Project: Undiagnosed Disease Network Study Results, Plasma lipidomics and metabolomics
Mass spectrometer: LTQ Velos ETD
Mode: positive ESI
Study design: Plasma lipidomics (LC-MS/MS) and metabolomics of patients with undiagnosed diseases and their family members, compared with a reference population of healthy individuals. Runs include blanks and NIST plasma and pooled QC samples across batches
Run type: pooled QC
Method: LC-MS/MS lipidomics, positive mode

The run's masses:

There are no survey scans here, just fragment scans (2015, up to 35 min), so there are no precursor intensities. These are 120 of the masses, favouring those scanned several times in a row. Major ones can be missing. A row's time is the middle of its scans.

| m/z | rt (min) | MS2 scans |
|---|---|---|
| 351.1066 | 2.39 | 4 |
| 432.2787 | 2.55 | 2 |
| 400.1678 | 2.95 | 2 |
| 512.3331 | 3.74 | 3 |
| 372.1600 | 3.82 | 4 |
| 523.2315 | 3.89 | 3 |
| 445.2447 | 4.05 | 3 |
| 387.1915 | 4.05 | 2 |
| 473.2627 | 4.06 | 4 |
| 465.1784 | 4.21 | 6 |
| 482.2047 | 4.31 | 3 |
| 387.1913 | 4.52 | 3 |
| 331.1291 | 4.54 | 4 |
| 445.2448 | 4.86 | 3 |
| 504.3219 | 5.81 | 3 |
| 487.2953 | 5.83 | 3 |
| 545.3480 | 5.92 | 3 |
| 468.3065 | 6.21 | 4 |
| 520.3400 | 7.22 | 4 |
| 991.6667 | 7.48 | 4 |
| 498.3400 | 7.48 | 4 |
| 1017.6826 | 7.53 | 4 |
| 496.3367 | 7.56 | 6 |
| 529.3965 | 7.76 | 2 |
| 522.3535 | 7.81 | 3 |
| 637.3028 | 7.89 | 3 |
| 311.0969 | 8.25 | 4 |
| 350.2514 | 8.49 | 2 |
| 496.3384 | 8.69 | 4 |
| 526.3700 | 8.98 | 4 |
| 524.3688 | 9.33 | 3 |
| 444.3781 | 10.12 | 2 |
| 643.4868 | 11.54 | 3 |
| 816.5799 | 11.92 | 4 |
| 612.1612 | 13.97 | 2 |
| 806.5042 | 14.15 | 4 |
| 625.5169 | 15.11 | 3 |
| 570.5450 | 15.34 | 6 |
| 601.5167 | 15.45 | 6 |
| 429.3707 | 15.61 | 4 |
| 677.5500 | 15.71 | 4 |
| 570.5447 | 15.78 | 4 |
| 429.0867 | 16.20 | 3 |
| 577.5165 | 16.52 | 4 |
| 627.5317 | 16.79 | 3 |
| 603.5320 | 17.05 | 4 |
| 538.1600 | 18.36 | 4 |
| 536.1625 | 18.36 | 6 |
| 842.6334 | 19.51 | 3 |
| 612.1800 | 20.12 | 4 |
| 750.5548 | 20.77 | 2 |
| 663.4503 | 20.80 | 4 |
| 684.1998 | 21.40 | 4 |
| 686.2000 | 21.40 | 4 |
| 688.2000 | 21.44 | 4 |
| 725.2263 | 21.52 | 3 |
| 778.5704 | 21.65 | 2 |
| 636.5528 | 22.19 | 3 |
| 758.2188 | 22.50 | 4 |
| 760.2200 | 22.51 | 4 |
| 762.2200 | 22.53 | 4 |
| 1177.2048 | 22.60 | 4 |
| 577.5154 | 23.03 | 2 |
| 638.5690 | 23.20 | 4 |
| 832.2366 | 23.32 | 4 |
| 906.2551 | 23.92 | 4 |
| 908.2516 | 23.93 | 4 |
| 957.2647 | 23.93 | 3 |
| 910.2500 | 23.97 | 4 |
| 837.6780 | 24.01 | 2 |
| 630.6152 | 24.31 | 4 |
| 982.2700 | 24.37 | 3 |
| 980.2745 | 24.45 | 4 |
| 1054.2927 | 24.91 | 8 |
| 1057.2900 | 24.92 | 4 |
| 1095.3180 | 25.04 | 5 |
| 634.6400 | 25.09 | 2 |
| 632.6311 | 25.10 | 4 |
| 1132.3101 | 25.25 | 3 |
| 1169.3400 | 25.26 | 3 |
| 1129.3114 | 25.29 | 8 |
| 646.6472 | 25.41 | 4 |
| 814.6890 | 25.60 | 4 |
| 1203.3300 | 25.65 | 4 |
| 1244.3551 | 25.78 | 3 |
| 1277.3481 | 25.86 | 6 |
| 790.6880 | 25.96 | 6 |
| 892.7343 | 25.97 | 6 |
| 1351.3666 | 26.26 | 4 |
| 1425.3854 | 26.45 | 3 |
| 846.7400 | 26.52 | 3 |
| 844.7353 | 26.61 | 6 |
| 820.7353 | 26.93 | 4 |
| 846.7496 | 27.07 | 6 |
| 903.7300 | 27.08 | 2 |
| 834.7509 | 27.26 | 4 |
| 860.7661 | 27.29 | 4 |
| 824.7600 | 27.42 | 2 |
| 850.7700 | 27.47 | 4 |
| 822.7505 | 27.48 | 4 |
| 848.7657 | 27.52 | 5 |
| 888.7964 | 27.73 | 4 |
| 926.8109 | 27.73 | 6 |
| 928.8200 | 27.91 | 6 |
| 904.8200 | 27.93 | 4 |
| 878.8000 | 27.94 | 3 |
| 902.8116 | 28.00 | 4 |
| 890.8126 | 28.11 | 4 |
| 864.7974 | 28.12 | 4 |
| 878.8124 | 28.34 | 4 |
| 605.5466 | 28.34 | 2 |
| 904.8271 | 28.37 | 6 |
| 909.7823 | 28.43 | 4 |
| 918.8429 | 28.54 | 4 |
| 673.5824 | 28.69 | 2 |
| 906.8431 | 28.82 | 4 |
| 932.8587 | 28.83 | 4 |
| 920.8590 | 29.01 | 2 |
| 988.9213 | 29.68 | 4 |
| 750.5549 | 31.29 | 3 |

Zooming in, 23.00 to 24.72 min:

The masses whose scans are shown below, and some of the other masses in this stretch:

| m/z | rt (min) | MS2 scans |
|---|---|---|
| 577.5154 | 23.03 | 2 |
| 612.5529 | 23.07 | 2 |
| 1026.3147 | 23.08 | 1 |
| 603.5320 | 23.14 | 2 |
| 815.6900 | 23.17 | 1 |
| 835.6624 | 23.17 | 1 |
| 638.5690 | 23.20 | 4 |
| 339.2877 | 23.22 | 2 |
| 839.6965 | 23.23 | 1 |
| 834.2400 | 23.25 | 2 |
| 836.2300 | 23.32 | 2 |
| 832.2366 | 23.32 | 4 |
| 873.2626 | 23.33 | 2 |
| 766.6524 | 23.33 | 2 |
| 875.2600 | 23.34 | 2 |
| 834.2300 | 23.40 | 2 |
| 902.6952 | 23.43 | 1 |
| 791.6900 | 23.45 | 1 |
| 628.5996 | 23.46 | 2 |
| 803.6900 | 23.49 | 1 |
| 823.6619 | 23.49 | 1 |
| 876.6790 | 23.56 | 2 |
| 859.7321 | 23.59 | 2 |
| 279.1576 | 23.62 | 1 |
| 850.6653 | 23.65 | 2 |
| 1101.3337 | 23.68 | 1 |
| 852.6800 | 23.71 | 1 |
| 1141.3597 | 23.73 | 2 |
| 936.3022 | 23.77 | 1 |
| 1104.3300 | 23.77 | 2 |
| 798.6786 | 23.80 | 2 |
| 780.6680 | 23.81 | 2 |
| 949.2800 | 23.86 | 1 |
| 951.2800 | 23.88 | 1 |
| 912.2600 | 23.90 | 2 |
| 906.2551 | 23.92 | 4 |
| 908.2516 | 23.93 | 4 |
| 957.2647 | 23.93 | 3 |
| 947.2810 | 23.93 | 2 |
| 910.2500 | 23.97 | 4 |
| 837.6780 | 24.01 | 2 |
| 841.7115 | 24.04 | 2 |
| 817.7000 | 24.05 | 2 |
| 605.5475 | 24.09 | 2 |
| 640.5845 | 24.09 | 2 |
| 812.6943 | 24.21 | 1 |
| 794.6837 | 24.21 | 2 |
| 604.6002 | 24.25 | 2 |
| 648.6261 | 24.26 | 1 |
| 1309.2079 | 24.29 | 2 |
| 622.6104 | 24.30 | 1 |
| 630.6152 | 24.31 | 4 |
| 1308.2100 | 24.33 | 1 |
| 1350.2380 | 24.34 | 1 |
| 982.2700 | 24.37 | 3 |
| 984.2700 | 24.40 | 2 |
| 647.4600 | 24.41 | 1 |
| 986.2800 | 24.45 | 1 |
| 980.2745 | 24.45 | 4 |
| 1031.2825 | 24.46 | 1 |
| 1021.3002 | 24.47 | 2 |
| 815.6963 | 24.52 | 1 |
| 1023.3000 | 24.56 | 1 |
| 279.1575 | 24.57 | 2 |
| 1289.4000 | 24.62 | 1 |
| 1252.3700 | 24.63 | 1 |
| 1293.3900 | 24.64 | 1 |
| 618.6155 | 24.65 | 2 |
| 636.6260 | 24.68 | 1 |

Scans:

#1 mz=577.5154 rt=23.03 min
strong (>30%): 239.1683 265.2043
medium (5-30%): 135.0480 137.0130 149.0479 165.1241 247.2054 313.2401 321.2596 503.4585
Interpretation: Composition C37H69O4+; not identified further. This scan alone may not settle the call. Some main peaks are unassigned, so the spectrum may be mixed.

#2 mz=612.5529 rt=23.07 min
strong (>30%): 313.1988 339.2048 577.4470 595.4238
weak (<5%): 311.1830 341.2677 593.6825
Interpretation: Composition C37H74NO5+; not identified further. This scan alone may not settle the call. Some main peaks are unassigned, so the spectrum may be mixed.

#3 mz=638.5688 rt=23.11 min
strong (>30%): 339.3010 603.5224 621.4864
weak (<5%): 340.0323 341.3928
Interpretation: Tentative composition C39H76NO5+. Some main peaks are unassigned, so the spectrum may be mixed.

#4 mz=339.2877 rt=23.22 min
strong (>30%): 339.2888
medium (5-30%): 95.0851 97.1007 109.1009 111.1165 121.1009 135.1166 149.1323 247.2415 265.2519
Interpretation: Likely formula C21H40O4 ([M+H-H2O]+, ion C21H39O3+). Estimated probability 0.84.
Peak assignments:
- 95.0851 C7H11+
- 97.1007 C7H13+
- 109.1009 C8H13+
- 111.1165 C8H15+
- 121.1009 C9H13+
- 135.1166 C10H15+
- 149.1323 C11H17+
- 247.2415 C18H31+ (C3H8O3 lost)
- 265.2519 C18H33O+ (C3H6O2 lost)
- 339.2888 precursor

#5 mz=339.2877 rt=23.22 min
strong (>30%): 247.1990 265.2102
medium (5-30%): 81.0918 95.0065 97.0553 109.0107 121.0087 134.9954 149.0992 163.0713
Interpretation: Composition C21H39O3+; not identified further. This scan alone may not settle the call. Some main peaks are unassigned, so the spectrum may be mixed.

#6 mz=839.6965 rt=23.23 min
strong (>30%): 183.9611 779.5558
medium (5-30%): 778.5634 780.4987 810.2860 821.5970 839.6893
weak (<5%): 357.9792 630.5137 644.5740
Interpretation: Tentative composition C49H96N2O6P+. This scan alone may not settle the call. Some main peaks are unassigned, so the spectrum may be mixed.

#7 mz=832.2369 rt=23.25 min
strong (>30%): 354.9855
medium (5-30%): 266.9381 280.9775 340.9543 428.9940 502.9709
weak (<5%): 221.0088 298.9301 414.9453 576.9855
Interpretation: Likely siloxane background ion. This scan alone may not settle the call. Estimated probability 0.93.

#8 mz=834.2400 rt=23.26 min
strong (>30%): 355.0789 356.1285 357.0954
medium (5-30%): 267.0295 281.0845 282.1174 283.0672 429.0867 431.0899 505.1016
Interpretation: Tentative composition C38H44NO20+. Estimated probability 0.54.
Peak assignments:
- 282.1174 C10H20NO8+
- 283.0672 C12H13NO7+•
- 355.0789 C19H15O7+
- 356.1285 C23H18NO3+
- 357.0954 C19H17O7+
- 429.0867 C14H21O15+
- 431.0899 C28H15O5+
- 505.1016 C16H25O18+

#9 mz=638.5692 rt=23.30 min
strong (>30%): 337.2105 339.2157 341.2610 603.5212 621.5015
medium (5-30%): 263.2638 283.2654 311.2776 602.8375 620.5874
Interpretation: Tentative composition C39H76NO5+. Some main peaks are unassigned, so the spectrum may be mixed.

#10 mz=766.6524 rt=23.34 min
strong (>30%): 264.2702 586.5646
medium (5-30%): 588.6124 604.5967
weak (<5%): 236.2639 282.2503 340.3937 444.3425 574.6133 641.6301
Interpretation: Composition C46H88NO7+; not identified further. This scan alone may not settle the call.

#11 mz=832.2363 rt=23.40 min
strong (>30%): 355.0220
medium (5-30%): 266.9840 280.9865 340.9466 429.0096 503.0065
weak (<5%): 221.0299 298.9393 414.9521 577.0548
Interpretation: Likely siloxane background ion. This scan alone may not settle the call. Estimated probability 0.93.

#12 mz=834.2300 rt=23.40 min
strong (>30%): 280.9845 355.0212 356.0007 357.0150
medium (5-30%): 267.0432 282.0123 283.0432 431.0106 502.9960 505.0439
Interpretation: Likely siloxane background ion. This scan alone may not settle the call. Estimated probability 0.81.

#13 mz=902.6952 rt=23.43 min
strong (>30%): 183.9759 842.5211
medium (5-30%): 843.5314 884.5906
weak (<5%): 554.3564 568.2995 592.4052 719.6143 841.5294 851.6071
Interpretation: Tentative composition C54H97NO7P+. This scan alone may not settle the call. Estimated probability 0.71.

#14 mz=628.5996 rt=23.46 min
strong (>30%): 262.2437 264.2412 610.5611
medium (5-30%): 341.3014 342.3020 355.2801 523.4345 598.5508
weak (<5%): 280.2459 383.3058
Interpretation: Composition C42H78NO2+; not identified further. This scan alone may not settle the call. Some main peaks are unassigned, so the spectrum may be mixed.

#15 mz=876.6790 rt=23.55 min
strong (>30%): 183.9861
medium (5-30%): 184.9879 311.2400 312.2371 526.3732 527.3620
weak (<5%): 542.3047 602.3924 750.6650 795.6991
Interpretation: Tentative composition C52H95NO7P+. This scan alone may not settle the call.

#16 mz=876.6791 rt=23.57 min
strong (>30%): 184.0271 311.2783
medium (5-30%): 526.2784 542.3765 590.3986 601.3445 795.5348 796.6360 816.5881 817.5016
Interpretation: Tentative composition C52H95NO7P+. This scan alone may not settle the call. Estimated probability 0.74.
Peak assignments:
- 184.0271 C8H9O3P+•
- 796.6360 C50H87NO4P+

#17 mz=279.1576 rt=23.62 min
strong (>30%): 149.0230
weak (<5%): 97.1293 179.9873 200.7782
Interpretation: Likely formula C16H22O4 ([M+H]+, ion C16H23O4+). Estimated probability 0.77. Likely class: Benzene and substituted derivatives.
Peak assignments:
- 149.0230 C8H5O3+
Structure candidates for C16H22O4 [M+H]+, most likely first:
- 27% Dibutyl phthalate, CCCCOC(=O)c1ccccc1C(=O)OCCCC
- 6% Diisobutyl phthalate, CC(C)COC(=O)c1ccccc1C(=O)OCC(C)C
- 5% Octyl hydrogen phthalate, CCCCCCCCOC(=O)c1ccccc1C(=O)O
- 62% not listed

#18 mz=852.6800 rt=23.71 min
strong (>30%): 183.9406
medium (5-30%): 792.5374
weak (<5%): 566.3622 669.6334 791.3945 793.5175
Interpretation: Tentative composition C50H95NO7P+. This scan alone may not settle the call. Some main peaks are unassigned, so the spectrum may be mixed.

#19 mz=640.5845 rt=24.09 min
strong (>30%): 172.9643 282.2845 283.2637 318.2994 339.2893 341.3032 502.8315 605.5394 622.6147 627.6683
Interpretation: Composition C39H78NO5+; not identified further.

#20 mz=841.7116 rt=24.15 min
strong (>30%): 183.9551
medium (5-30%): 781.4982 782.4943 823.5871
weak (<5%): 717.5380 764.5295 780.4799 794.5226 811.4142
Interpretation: Tentative composition C49H98N2O6P+. This scan alone may not settle the call.

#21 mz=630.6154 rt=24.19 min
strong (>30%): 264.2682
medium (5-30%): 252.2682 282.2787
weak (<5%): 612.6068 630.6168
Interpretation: Tentatively the lipid Cer 42:2;O2 (C42H81NO3, [M+H-H2O]+). Estimated probability 0.67.
Peak assignments:
- 252.2682 C17H34N+
- 264.2682 C18H34N+
- 282.2787 C18H36NO+
- 630.6168 precursor

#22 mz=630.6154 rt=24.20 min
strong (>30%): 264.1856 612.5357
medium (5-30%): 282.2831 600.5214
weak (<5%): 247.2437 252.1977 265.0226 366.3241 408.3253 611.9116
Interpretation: Composition C42H80NO2+; not identified further. This scan alone may not settle the call. Some main peaks are unassigned, so the spectrum may be mixed.

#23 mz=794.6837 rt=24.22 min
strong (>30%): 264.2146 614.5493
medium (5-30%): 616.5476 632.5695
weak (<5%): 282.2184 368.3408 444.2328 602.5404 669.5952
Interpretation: Composition C48H92NO7+; not identified further. This scan alone may not settle the call.

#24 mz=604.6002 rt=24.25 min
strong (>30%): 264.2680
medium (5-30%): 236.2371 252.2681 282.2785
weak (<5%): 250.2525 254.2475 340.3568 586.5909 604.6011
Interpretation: Lipid: Cer 18:1;O2/22:0 (C40H79NO3, [M+H-H2O]+). Double-bond positions are not determined.
Peak assignments:
- 236.2371 C16H30N+
- 252.2681 C17H34N+
- 264.2680 C18H34N+
- 282.2785 C18H36NO+
- 604.6011 precursor

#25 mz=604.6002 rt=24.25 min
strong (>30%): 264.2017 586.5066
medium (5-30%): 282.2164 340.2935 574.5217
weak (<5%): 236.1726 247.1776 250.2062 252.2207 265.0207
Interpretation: Composition C40H78NO2+; not identified further. This scan alone may not settle the call. Some main peaks are unassigned, so the spectrum may be mixed.

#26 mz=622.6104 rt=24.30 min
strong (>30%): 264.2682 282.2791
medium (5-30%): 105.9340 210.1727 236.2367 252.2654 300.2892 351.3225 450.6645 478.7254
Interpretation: ceramide; Cer 18:1;O2/22:0; C40H79NO3; [M+H]+. Double-bond positions are not determined.
Peak assignments:
- 236.2367 C16H30N+
- 264.2682 C18H34N+
- 282.2791 C18H36NO+
- 300.2892 C18H38NO2+

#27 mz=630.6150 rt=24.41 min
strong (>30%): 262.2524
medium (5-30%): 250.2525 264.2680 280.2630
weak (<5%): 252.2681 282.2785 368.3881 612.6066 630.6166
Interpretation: Composition C42H80NO2+; not identified further. Estimated probability 1.00. Likely class: Fatty Acyls.
Peak assignments:
- 250.2525 C17H32N+
- 262.2524 C18H32N+
- 264.2680 C18H34N+
- 280.2630 C18H34NO+
- 630.6166 precursor

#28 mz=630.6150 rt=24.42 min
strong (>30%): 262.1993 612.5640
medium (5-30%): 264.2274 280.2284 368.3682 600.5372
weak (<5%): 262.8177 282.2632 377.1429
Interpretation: Tentative composition C42H80NO2+. This scan alone may not settle the call. Some main peaks are unassigned, so the spectrum may be mixed.

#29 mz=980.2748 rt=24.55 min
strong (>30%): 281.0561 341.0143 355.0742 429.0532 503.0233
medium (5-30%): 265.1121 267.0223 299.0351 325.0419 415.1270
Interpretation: Likely siloxane background ion. This scan alone may not settle the call. Estimated probability 0.93.

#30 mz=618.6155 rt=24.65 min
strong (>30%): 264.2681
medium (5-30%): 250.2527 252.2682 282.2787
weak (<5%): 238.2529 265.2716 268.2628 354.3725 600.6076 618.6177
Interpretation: Composition C41H80NO2+; not identified further. Estimated probability 1.00. Likely class: Sphingolipids.
Peak assignments:
- 250.2527 C17H32N+
- 252.2682 C17H34N+
- 264.2681 C18H34N+
- 282.2787 C18H36NO+
- 618.6177 precursor

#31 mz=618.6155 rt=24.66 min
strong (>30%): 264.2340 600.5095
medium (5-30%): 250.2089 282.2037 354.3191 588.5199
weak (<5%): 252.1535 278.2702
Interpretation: Composition C41H80NO2+; not identified further. This scan alone may not settle the call. Some main peaks are unassigned, so the spectrum may be mixed.

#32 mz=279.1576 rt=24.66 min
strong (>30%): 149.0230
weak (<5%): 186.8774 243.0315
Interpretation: Likely formula C16H22O4 ([M+H]+, ion C16H23O4+). Estimated probability 0.77. Likely class: Benzene and substituted derivatives.
Peak assignments:
- 149.0230 C8H5O3+
Structure candidates for C16H22O4 [M+H]+, most likely first:
- 27% Dibutyl phthalate, CCCCOC(=O)c1ccccc1C(=O)OCCCC
- 7% Diisobutyl phthalate, CC(C)COC(=O)c1ccccc1C(=O)OCC(C)C
- 6% Octyl hydrogen phthalate, CCCCCCCCOC(=O)c1ccccc1C(=O)O
- 60% not listed

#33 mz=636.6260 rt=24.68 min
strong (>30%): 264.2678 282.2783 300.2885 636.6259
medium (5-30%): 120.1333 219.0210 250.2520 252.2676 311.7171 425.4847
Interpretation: ceramide; Cer 18:1;O2/23:0; C41H81NO3; [M+H]+.
Peak assignments:
- 250.2520 C17H32N+
- 252.2676 C17H34N+
- 264.2678 C18H34N+
- 282.2783 C18H36NO+
- 300.2885 C18H38NO2+
- 636.6259 precursor

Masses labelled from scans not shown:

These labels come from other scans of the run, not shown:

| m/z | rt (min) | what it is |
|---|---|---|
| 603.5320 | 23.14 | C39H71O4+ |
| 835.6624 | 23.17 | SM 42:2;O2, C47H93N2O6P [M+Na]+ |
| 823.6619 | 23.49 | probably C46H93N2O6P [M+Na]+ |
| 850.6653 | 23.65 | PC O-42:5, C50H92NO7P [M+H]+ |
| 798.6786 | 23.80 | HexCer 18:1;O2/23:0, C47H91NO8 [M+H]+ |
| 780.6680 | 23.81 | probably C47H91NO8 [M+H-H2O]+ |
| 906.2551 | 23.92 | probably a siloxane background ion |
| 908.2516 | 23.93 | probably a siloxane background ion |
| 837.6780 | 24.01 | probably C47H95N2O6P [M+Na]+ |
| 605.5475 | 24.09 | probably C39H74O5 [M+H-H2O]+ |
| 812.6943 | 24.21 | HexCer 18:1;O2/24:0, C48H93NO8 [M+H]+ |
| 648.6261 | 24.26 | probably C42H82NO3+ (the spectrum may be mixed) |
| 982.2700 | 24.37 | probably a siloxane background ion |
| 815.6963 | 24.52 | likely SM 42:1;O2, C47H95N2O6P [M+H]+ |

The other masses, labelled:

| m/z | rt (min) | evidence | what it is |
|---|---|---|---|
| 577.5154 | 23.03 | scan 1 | probably C37H69O4+ (the spectrum may be mixed) |
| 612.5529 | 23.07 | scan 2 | probably C37H74NO5+ (the spectrum may be mixed) |
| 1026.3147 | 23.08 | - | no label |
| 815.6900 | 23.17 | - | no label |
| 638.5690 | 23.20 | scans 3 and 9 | tentatively C39H76NO5+ (the spectrum may be mixed) |
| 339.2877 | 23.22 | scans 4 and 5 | probably C21H40O4 [M+H-H2O]+ |
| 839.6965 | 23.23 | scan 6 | tentatively C49H96N2O6P+ (the spectrum may be mixed) |
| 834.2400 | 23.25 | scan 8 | tentatively C38H44NO20+ |
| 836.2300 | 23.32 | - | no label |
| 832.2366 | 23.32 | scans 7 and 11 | probably a siloxane background ion |
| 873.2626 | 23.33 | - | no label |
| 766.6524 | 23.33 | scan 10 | probably C46H88NO7+ |
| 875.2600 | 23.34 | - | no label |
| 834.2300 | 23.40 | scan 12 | probably a siloxane background ion |
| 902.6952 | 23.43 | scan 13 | tentatively C54H97NO7P+ |
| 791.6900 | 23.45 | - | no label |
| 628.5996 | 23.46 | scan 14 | probably C42H78NO2+ (the spectrum may be mixed) |
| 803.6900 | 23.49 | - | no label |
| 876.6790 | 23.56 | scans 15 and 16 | tentatively C52H95NO7P+ |
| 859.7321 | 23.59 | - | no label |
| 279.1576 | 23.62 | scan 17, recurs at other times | probably C16H22O4 [M+H]+ (perhaps background, or a peak's tail) |
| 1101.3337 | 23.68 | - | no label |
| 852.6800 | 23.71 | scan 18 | tentatively C50H95NO7P+ (the spectrum may be mixed) |
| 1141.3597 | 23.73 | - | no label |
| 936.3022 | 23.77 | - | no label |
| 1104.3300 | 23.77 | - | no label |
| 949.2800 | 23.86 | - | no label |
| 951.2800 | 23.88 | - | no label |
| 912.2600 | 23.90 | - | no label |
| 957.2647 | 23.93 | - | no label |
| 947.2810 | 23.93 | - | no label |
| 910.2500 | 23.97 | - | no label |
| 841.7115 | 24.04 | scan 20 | tentatively C49H98N2O6P+ |
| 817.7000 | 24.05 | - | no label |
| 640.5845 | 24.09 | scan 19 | probably C39H78NO5+ |
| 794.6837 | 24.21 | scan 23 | probably C48H92NO7+ |
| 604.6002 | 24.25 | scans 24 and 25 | Cer 18:1;O2/22:0, C40H79NO3 [M+H-H2O]+ |
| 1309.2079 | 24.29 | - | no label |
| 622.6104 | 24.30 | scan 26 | Cer 18:1;O2/22:0, C40H79NO3 [M+H]+ |
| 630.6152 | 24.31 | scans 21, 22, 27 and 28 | tentatively Cer 42:2;O2, C42H81NO3 [M+H-H2O]+ |
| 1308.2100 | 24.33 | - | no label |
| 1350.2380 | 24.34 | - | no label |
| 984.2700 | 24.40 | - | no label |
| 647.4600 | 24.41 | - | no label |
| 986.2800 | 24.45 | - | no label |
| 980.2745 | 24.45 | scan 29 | probably a siloxane background ion |
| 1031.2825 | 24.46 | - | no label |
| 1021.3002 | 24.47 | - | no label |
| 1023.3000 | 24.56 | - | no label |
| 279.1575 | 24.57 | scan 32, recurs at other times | probably C16H22O4 [M+H]+ (perhaps background, or a peak's tail) |
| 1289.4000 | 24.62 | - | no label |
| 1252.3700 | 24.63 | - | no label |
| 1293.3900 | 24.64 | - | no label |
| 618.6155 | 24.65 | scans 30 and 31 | C41H80NO2+ |
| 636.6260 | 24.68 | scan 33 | Cer 18:1;O2/23:0, C41H81NO3 [M+H]+ |